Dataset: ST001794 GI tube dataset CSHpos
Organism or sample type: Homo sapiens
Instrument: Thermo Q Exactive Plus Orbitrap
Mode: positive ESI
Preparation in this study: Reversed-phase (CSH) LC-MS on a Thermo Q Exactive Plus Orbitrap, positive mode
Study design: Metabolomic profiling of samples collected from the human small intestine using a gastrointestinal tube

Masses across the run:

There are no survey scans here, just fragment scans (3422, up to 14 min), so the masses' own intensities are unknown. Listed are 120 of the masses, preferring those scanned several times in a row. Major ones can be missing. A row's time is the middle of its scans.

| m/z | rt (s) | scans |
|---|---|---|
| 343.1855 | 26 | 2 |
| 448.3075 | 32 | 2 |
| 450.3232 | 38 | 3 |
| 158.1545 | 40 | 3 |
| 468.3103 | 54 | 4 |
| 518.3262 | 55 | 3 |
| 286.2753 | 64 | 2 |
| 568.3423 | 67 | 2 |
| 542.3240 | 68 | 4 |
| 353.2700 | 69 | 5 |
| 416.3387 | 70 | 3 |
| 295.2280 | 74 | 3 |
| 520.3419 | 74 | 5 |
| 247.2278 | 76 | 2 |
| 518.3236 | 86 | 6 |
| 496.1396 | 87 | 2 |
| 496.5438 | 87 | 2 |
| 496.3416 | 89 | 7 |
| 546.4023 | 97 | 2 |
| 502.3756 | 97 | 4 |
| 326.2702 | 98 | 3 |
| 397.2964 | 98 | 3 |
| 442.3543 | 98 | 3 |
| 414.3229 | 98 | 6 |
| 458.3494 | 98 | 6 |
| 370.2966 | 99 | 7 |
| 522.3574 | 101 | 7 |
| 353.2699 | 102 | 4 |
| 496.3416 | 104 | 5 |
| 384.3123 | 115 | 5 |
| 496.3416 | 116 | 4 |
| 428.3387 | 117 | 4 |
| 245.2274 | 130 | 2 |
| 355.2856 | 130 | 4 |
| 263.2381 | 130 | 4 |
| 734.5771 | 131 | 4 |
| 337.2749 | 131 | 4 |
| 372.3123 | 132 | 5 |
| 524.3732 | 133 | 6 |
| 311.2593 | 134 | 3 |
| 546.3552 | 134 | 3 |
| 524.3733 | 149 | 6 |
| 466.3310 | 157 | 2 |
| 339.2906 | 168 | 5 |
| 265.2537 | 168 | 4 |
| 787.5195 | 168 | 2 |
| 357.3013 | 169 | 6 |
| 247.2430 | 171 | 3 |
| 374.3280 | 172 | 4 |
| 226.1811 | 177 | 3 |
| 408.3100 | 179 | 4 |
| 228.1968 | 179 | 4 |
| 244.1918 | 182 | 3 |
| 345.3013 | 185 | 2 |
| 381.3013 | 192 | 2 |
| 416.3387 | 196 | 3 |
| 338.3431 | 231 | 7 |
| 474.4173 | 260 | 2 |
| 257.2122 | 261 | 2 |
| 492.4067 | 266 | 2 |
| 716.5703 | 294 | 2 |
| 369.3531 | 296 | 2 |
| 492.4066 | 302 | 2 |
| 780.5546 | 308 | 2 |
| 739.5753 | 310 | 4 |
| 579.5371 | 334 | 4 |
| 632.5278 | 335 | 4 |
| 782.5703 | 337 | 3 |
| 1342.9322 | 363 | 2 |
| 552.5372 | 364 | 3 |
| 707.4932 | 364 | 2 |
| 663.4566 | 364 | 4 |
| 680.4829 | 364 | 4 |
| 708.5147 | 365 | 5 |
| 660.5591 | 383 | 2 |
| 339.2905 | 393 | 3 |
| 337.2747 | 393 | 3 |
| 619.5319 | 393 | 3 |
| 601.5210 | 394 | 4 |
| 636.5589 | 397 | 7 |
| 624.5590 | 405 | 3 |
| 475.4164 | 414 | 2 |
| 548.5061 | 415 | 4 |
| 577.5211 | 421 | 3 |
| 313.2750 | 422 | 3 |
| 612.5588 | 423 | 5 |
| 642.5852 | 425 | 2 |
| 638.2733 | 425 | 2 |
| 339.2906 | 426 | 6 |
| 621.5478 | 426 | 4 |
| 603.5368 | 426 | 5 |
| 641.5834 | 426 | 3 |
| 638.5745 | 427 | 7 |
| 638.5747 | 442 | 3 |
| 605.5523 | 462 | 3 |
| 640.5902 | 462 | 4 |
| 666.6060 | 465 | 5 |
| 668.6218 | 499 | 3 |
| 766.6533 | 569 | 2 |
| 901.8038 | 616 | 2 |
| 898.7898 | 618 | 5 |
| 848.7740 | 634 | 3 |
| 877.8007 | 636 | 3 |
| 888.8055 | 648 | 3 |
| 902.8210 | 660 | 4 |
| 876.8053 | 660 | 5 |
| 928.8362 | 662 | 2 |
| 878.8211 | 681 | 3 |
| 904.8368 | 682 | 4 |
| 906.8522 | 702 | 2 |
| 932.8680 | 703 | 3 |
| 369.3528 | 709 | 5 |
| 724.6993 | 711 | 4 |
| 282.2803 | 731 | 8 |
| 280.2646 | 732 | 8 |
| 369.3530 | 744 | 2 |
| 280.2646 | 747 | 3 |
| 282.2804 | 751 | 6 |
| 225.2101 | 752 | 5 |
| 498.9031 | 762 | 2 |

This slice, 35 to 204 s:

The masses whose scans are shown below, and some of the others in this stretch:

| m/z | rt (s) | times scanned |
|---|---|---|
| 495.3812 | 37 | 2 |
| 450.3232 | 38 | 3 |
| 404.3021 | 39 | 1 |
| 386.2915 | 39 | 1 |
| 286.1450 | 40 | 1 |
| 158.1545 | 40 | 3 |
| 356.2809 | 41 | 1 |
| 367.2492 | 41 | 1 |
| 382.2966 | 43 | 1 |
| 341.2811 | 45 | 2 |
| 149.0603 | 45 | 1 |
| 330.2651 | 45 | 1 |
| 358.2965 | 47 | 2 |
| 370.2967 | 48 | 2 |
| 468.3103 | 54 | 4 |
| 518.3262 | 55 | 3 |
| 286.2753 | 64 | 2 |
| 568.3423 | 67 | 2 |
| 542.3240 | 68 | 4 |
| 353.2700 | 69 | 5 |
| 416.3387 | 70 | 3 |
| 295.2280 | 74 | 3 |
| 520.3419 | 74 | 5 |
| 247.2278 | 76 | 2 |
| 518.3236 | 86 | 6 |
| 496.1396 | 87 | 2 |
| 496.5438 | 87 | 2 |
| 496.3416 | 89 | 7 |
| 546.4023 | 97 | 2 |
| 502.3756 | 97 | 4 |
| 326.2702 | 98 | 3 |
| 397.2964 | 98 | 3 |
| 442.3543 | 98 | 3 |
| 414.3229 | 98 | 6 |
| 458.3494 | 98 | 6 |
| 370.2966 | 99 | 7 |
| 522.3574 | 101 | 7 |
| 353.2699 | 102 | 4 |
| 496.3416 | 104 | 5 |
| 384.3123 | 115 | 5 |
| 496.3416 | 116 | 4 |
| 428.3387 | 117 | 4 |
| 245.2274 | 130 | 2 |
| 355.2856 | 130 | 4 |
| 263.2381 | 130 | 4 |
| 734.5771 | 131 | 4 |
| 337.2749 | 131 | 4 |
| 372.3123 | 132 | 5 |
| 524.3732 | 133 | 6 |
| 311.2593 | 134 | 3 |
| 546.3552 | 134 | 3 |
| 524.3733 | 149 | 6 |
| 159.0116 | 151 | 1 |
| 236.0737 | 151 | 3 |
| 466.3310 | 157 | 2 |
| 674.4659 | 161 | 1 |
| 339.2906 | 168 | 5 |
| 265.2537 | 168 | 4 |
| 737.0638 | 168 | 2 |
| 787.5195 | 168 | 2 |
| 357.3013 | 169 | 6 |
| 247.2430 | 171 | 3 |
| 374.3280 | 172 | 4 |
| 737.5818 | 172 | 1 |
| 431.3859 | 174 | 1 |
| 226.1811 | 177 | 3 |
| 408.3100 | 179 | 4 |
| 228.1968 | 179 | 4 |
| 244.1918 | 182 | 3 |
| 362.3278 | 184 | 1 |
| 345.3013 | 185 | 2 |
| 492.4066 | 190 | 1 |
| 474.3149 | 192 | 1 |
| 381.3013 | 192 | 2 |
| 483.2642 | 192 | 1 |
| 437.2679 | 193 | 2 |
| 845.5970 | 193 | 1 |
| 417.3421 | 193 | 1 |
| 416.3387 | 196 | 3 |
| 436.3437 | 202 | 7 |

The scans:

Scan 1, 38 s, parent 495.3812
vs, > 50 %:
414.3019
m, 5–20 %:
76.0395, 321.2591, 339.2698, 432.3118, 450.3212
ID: Peaks explained: 432.3118 C26H42NO4+, 414.3019 C26H40NO3+. Ion C28H51N2O5+, likely [M+NH4]+ of C28H47NO5; structure open. Likely class: Steroids and steroid derivatives.
Candidates for C28H47NO5 [M+NH4]+, with the chance of each:
  CCOC(=O)CNC(=O)CCC(C)C1CCC2C3CCC4CC(O)CCC4(C)C3CC(O)C12C, p=0.06
  CCOC(=O)CNC(=O)CCC(C)C1CCC2C3C(O)CC4CC(O)CCC4(C)C3CCC12C, p=0.06
  CCOC1CCC2(C)C(C1)CC(O)C1C2CCC2(C)C(C(C)CCC(=O)NCC(=O)O)CCC12 (in silico), p=0.03
  none of these, p=0.85

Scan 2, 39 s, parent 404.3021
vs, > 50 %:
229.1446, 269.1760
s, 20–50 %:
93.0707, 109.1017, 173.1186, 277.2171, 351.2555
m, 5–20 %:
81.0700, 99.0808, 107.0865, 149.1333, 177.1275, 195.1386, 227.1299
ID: Ion C21H42NO6+, likely [M+NH4]+ of C21H38O6; structure open.

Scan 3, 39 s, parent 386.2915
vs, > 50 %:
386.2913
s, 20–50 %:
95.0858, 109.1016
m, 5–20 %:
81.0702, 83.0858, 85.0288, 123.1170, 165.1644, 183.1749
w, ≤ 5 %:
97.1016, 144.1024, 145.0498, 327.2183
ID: The ion is C21H40NO5+.

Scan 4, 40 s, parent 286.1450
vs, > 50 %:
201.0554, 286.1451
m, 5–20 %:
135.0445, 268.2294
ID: [M+H]+ of Piperine (C17H19NO3); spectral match. O=C(C=CC=Cc1ccc2c(c1)OCO2)N1CCCCC1. Compound class: Alkaloids and derivatives.

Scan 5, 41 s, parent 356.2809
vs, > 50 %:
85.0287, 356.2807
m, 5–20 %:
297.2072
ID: Assigned product ions: 297.2072 C17H29O4+, 85.0287 C4H5O2+. Lipid: CAR 13:1 (C20H37NO4, [M+H]+).

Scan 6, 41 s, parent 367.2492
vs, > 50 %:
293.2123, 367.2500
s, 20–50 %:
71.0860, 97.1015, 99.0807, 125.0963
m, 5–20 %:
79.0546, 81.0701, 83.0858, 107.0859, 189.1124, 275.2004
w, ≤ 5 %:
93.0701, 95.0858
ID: The ion is C21H35O5+.

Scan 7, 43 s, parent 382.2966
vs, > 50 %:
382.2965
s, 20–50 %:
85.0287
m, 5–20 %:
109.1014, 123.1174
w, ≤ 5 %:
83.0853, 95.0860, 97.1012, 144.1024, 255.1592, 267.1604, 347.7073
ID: Assigned product ions: 144.1024 C7H14NO2+, 123.1174 C9H15+, 109.1014 C8H13+, 85.0287 C4H5O2+. The ion is C22H40NO4+.

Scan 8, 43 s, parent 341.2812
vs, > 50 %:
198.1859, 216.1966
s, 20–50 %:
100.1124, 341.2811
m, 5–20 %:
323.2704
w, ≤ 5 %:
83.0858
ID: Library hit: CUDA (internal standard); C19H36N2O3; [M+H]+; N(C(O)=NCCCCCCCCCCCC(=O)O)C1CCCCC1. Chain isomers are possible. Belongs to Lipids and lipid-like molecules / Fatty Acyls.

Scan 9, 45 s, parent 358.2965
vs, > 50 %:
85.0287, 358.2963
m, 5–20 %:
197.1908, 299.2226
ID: Assigned product ions: 299.2226 C17H31O4+, 85.0287 C4H5O2+. acylcarnitine; CAR 13:0; C20H39NO4; [M+H]+.

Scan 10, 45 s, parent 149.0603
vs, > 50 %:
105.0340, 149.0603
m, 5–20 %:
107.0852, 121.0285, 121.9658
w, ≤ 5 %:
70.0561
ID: Fragments: 121.0285 C7H5O2+, 105.0340 C7H5O+. Ion C9H9O2+, likely [M+H]+ of C9H8O2; structure open.

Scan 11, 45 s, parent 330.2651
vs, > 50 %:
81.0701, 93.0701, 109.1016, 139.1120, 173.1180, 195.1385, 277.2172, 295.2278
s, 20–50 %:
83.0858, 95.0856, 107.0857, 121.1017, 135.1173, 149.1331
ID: Ion C18H36NO4+, likely [M+NH4]+ of C18H32O4; structure open.

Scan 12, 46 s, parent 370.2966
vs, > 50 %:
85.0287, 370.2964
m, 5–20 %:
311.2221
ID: Assigned ions: 311.2221 C18H31O4+, 85.0287 C4H5O2+. Level 3: CAR 14:1 | C21H39NO4 | [M+H]+. Double-bond position and branching are not determined.

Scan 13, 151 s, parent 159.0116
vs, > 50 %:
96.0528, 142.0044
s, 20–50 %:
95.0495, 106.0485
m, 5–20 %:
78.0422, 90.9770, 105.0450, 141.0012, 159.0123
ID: Mass differences fit H2O to 141.0012. The ion is C6H7O3S+. Some main peaks are unassigned, so the spectrum may be mixed.

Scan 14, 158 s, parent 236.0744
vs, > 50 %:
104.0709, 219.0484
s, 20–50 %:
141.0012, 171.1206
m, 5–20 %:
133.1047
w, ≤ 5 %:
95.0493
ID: Mass differences fit NH3 to 219.0484. Best ion formula, uncertain: C12H14NO2S+. The call may need more than this one scan.

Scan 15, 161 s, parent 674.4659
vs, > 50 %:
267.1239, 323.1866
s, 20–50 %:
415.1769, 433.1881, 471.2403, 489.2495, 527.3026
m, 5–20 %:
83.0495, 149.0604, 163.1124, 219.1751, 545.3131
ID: Assigned ions: 545.3131 C31H45O8+, 489.2495 C27H37O8+, 433.1881 C23H29O8+, 323.1866 C18H27O5+, 267.1239 C14H19O5+, 163.1124 C11H15O+. [M+NH4]+ of C39H60O8, probably CC(C)(C)c1cc(CCC(=O)OCC(CO)(CO)COC(=O)CCc2cc(C(C)(C)C)c(O)c(C(C)(C)C)c2)cc(C(C)(C)C)c1O. Likely class: Benzene and substituted derivatives.
Candidates for C39H60O8 [M+NH4]+, with the chance of each:
  CC(C)(C)c1cc(CCC(=O)OCC(CO)(CO)COC(=O)CCc2cc(C(C)(C)C)c(O)c(C(C)(C)C)c2)cc(C(C)(C)C)c1O, p=0.77
  none of these, p=0.23

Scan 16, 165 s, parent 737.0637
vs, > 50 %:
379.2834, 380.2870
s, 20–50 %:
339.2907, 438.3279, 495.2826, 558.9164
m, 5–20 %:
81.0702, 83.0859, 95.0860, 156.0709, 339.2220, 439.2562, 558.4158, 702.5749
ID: Small ions: 95.0860 C7H11+, 83.0859 C6H11+, 81.0702 C6H9+. Formula: undetermined. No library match.

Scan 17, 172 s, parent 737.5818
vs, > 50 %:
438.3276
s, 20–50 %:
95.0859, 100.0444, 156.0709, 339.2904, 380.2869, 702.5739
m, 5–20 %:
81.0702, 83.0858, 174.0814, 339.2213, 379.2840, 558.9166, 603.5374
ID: Small ions: 95.0859 C7H11+, 83.0858 C6H11+, 81.0702 C6H9+. Formula: undetermined. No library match.

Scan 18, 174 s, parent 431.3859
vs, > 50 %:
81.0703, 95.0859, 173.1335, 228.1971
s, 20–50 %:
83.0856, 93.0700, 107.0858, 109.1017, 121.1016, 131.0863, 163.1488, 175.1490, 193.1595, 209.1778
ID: Small ions: 173.1335 C13H17+, 131.0863 C10H11+, 107.0858 C8H11+, 95.0859 C7H11+, 81.0703 C6H9+. Formula candidates: C24H51N2O4+ 0.72. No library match.

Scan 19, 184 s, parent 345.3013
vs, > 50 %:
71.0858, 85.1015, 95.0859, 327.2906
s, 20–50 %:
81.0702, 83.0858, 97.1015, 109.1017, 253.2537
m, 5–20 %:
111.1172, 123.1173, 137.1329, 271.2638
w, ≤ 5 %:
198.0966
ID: Mass differences fit H2O to 327.2906. Probably MG 17:0, C20H40O4, as [M+H]+.

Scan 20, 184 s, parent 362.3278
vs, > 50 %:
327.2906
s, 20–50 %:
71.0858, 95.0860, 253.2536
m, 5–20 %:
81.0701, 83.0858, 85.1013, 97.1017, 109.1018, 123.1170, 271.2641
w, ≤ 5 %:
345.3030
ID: Comes out with scan 19, and together they fit one molecule, C20H40O4, as [M+H]+ there and [M+NH4]+ here. Mass differences fit H2O + NH3 to 327.2906. Probably MG 17:0, C20H40O4, as [M+NH4]+.

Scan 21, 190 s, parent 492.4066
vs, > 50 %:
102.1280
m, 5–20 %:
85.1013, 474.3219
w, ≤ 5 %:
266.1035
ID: Peaks explained: 102.1280 C6H16N+, 85.1013 C6H13+. Best ion formula, uncertain: C30H54NO4+.

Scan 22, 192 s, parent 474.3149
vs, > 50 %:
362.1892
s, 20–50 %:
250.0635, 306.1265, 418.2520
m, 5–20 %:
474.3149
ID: Mass differences fit C4H8 to 418.2520. Best ion formula, uncertain: C28H45NO3P+. Likely class: Benzene and substituted derivatives.
Candidates for C28H44NO3P [M+H]+, with the chance of each:
  CC(C)(C)c1ccc(OP(N)(=O)Oc2ccc(C(C)(C)C)cc2C(C)(C)C)c(C(C)(C)C)c1 (in silico), p=0.18
  none of these, p=0.82

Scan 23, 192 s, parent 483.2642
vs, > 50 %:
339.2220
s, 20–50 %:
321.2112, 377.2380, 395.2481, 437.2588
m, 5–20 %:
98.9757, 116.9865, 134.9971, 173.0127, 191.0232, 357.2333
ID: Mass differences fit CH2O2 to 437.2588, C6H10O5 to 321.2112. Formula: undetermined. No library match.

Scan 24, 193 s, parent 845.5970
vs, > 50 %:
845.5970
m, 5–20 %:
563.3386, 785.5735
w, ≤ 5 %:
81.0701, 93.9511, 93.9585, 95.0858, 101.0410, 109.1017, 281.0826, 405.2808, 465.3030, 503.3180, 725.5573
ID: Mass differences fit C2H4O2 to 785.5735. Small ions: 109.1017 C8H13+, 95.0858 C7H11+, 81.0701 C6H9+. Formula: undetermined. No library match.

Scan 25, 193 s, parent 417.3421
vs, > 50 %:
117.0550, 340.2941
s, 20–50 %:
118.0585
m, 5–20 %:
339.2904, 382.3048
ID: Best ion formula, uncertain: C23H46NO5+.

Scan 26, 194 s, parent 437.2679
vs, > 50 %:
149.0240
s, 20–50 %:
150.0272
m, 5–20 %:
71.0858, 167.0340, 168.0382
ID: The ion is C23H42KO5+. Another ion of the same compound would help confirm this.

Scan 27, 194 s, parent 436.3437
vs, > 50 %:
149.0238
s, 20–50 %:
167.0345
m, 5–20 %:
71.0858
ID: Assigned ions: 167.0345 C8H7O4+, 149.0238 C8H5O3+, 71.0858 C5H11+. Ion C26H46NO4+, likely [M+NH4]+ of C26H42O4; structure open. Likely class: Benzene and substituted derivatives.
Candidates for C26H42O4 [M+NH4]+, with the chance of each:
  Dinonyl phthalate, CCCCCCCCCOC(=O)c1ccccc1C(=O)OCCCCCCCCC, p=0.11
  Octyl decyl phthalate, CCCCCCCCCCOC(=O)c1ccccc1C(=O)OCCCCCCCC, p=0.05
  1-O-heptyl 2-O-undecyl benzene-1,2-dicarboxylate, CCCCCCCCCCCOC(=O)c1ccccc1C(=O)OCCCCCCC, p=0.04
  bis(2-ethylheptyl) benzene-1,2-dicarboxylate, CCCCCC(CC)COC(=O)c1ccccc1C(=O)OCC(CC)CCCCC, p=0.03
  none of these, p=0.77

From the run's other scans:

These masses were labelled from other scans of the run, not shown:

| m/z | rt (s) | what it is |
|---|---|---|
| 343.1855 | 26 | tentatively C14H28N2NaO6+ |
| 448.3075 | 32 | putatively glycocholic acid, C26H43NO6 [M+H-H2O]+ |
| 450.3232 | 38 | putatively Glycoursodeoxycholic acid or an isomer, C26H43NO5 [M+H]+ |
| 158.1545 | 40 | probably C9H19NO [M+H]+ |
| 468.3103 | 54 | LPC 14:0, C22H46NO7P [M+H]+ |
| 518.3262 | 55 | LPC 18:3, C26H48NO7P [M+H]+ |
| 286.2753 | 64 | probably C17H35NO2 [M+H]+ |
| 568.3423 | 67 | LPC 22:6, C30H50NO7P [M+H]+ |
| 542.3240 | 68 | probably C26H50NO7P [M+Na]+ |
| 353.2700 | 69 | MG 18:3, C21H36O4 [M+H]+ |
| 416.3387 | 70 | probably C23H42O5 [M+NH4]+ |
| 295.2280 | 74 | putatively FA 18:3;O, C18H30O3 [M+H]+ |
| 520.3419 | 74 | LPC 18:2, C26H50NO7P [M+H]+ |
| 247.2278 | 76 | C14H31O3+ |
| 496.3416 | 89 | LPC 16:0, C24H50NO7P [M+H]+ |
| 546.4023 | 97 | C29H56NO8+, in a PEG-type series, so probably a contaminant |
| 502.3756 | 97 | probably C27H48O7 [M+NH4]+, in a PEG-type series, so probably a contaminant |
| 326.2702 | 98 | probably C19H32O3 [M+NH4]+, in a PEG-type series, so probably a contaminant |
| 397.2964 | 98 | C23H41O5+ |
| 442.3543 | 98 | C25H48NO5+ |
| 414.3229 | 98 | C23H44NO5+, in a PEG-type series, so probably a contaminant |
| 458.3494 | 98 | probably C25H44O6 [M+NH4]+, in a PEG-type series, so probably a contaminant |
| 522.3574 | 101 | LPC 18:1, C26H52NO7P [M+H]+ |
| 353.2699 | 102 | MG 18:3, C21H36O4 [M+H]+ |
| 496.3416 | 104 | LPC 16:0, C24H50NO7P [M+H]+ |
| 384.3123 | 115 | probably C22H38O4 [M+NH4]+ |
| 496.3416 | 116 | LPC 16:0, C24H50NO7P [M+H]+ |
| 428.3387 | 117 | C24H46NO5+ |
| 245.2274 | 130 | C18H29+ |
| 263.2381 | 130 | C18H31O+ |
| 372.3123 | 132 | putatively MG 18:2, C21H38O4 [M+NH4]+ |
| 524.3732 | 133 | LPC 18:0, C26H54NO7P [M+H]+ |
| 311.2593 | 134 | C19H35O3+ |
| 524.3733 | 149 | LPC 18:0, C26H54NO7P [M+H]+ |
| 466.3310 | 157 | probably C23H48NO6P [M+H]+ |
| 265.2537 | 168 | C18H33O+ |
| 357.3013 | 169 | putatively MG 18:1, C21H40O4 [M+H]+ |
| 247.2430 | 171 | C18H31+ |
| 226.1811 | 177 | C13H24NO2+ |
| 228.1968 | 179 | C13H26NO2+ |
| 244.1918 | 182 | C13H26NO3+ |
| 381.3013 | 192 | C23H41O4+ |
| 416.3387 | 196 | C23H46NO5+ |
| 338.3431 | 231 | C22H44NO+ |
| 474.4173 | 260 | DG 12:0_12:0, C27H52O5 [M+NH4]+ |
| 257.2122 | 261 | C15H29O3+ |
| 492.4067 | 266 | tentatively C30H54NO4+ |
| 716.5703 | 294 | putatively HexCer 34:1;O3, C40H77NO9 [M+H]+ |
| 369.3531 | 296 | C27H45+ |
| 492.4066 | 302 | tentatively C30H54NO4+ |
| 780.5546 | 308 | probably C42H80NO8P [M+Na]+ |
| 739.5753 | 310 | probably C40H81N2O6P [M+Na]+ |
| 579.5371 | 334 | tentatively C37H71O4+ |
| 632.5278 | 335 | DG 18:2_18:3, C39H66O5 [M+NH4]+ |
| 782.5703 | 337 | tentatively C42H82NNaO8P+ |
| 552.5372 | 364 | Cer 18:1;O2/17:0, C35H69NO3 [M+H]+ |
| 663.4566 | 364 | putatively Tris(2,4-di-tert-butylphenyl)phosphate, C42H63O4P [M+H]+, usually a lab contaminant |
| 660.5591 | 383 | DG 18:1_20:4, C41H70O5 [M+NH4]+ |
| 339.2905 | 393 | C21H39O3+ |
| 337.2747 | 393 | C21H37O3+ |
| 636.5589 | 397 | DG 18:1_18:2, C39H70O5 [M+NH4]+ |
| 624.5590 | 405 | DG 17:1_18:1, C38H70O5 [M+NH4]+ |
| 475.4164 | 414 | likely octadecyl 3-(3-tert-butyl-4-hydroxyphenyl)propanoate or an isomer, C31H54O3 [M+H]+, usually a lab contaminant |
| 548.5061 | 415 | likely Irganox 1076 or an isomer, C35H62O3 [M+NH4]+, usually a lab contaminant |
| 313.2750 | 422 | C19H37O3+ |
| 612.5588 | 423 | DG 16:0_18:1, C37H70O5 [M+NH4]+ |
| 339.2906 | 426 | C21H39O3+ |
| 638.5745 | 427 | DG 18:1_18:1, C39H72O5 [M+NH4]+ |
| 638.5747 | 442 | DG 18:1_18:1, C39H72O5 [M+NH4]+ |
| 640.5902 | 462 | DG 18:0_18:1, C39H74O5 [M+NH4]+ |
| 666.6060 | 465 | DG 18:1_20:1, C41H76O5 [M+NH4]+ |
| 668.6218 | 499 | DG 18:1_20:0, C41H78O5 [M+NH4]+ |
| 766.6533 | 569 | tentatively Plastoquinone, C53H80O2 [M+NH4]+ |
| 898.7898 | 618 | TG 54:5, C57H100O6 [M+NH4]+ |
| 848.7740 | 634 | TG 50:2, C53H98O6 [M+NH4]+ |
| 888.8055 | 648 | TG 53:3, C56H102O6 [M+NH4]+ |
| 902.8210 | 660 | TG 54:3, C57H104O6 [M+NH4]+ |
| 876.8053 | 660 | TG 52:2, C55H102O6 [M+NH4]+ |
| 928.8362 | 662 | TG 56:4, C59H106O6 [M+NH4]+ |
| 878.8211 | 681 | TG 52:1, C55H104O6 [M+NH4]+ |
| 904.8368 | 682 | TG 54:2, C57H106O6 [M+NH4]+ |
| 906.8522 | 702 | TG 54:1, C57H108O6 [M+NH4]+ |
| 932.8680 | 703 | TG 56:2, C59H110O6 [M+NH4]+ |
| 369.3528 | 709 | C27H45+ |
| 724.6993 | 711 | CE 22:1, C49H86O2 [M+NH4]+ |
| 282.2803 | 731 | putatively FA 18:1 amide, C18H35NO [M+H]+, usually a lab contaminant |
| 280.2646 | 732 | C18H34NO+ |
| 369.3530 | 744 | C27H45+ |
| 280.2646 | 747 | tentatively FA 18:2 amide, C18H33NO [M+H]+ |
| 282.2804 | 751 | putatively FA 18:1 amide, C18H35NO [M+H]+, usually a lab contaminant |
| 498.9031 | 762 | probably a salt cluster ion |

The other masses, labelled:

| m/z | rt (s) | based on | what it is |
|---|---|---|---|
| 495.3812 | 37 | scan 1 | probably C28H47NO5 [M+NH4]+ |
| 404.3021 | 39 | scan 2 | probably C21H38O6 [M+NH4]+ |
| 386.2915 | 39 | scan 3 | C21H40NO5+ |
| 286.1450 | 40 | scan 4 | putatively Piperine, C17H19NO3 [M+H]+ |
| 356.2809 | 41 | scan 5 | CAR 13:1, C20H37NO4 [M+H]+ |
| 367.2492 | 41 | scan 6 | C21H35O5+ |
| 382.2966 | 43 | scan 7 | C22H40NO4+ |
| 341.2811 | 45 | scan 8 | putatively CUDA (internal standard) or an isomer, C19H36N2O3 [M+H]+, often an added standard |
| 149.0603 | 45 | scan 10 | probably C9H8O2 [M+H]+ |
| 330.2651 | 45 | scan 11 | probably C18H32O4 [M+NH4]+ |
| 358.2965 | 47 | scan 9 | CAR 13:0, C20H39NO4 [M+H]+ |
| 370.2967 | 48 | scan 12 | CAR 14:1, C21H39NO4 [M+H]+ |
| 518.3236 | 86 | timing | probably [M+Na]+ of the molecule that gives 496.3416 (LPC 16:0) |
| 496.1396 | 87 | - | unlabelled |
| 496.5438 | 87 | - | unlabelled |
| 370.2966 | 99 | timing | probably [M+NH4]+ of the molecule that gives 353.2699 (MG 18:3) |
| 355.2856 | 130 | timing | probably [M+H]+ of the molecule that gives 372.3123 (putatively MG 18:2) |
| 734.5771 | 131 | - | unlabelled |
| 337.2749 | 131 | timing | probably [M+H-H2O]+ of the molecule that gives 372.3123 (putatively MG 18:2) |
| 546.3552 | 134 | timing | probably [M+Na]+ of the molecule that gives 524.3732 (LPC 18:0) |
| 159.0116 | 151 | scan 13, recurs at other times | probably C6H7O3S+ (the spectrum may be mixed) (perhaps background, or a peak's tail) |
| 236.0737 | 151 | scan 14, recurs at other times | tentatively C12H14NO2S+ (perhaps background, or a peak's tail) |
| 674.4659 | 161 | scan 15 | likely CC(C)(C)c1cc(CCC(=O)OCC(CO)(CO)COC(=O)CCc2cc(C(C)(C)C)c(O)c(C(C)(C)C)c2)cc(C(C)(C)C)c1O, C39H60O8 [M+NH4]+, usually a lab contaminant |
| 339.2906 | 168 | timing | probably [M+H-H2O]+ of the molecule that gives 357.3013 (putatively MG 18:1) |
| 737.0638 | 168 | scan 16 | unlabelled |
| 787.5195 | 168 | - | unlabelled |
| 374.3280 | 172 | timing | probably [M+NH4]+ of the molecule that gives 357.3013 (putatively MG 18:1) |
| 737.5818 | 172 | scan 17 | unlabelled |
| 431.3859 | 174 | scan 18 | unlabelled |
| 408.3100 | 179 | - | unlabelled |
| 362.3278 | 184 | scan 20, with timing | probably [M+NH4]+ of the molecule that gives 345.3013 (likely MG 17:0) |
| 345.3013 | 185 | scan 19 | likely MG 17:0, C20H40O4 [M+H]+ |
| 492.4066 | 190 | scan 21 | tentatively C30H54NO4+ |
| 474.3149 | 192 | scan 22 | tentatively C28H45NO3P+ |
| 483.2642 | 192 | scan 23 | unlabelled |
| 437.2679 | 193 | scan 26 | probably C23H42KO5+ |
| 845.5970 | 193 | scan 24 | unlabelled |
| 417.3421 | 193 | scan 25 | perhaps an isotope peak of C23H46NO5+ |
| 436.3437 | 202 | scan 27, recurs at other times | probably C26H42O4 [M+NH4]+ (perhaps background, or a peak's tail) |
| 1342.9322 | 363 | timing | probably [2M+NH4]+ of the molecule that gives 663.4566 (putatively Tris(2,4-di-tert-butylphenyl)phosphate), usually a lab contaminant |
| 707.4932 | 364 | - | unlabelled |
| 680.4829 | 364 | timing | probably [M+NH4]+ of the molecule that gives 663.4566 (putatively Tris(2,4-di-tert-butylphenyl)phosphate), usually a lab contaminant |
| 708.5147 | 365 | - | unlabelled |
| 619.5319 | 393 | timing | probably [M+H]+ of the molecule that gives 636.5589 (DG 18:1_18:2) |
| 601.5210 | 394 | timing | probably [M+H-H2O]+ of the molecule that gives 636.5589 (DG 18:1_18:2) |
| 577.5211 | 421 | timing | probably [M+H-H2O]+ of the molecule that gives 612.5588 (DG 16:0_18:1) |
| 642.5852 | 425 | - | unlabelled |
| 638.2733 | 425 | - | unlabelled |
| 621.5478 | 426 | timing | probably [M+H]+ of the molecule that gives 638.5745 (DG 18:1_18:1) |
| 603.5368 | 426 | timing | probably [M+H-H2O]+ of the molecule that gives 638.5745 (DG 18:1_18:1) |
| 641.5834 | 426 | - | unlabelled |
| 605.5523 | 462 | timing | probably [M+H-H2O]+ of the molecule that gives 640.5902 (DG 18:0_18:1) |
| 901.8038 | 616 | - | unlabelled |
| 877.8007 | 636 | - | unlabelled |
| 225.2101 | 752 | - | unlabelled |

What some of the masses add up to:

- At 89 s, 2 masses probably come from one molecule, LPC 16:0 (C24H50NO7P): 496.3416 [M+H]+ and 518.3236 [M+Na]+.
- At 102 s, 2 masses probably come from one molecule, MG 18:3 (C21H36O4): 353.2699 [M+H]+ and 370.2966 [M+NH4]+.
- At 132 s, 3 masses probably come from one molecule, putatively MG 18:2 (C21H38O4): 372.3123 [M+NH4]+, 355.2856 [M+H]+ and 337.2749 [M+H-H2O]+.
- At 133 s, 2 masses probably come from one molecule, LPC 18:0 (C26H54NO7P): 524.3732 [M+H]+ and 546.3552 [M+Na]+.
- At 169 s, 3 masses probably come from one molecule, putatively MG 18:1 (C21H40O4): 357.3013 [M+H]+, 374.3280 [M+NH4]+ and 339.2906 [M+H-H2O]+.
- At 185 s, 2 masses probably come from one molecule, likely MG 17:0 (C20H40O4): 345.3013 [M+H]+ and 362.3278 [M+NH4]+.
- At 364 s, 3 masses probably come from one molecule, putatively Tris(2,4-di-tert-butylphenyl)phosphate (C42H63O4P), usually a lab contaminant: 663.4566 [M+H]+, 680.4829 [M+NH4]+ and 1342.9322 [2M+NH4]+.
- At 397 s, 3 masses probably come from one molecule, DG 18:1_18:2 (C39H70O5): 636.5589 [M+NH4]+, 619.5319 [M+H]+ and 601.5210 [M+H-H2O]+.
- At 423 s, 2 masses probably come from one molecule, DG 16:0_18:1 (C37H70O5): 612.5588 [M+NH4]+ and 577.5211 [M+H-H2O]+.
- At 427 s, 3 masses probably come from one molecule, DG 18:1_18:1 (C39H72O5): 638.5745 [M+NH4]+, 621.5478 [M+H]+ and 603.5368 [M+H-H2O]+.
- At 462 s, 2 masses probably come from one molecule, DG 18:0_18:1 (C39H74O5): 640.5902 [M+NH4]+ and 605.5523 [M+H-H2O]+.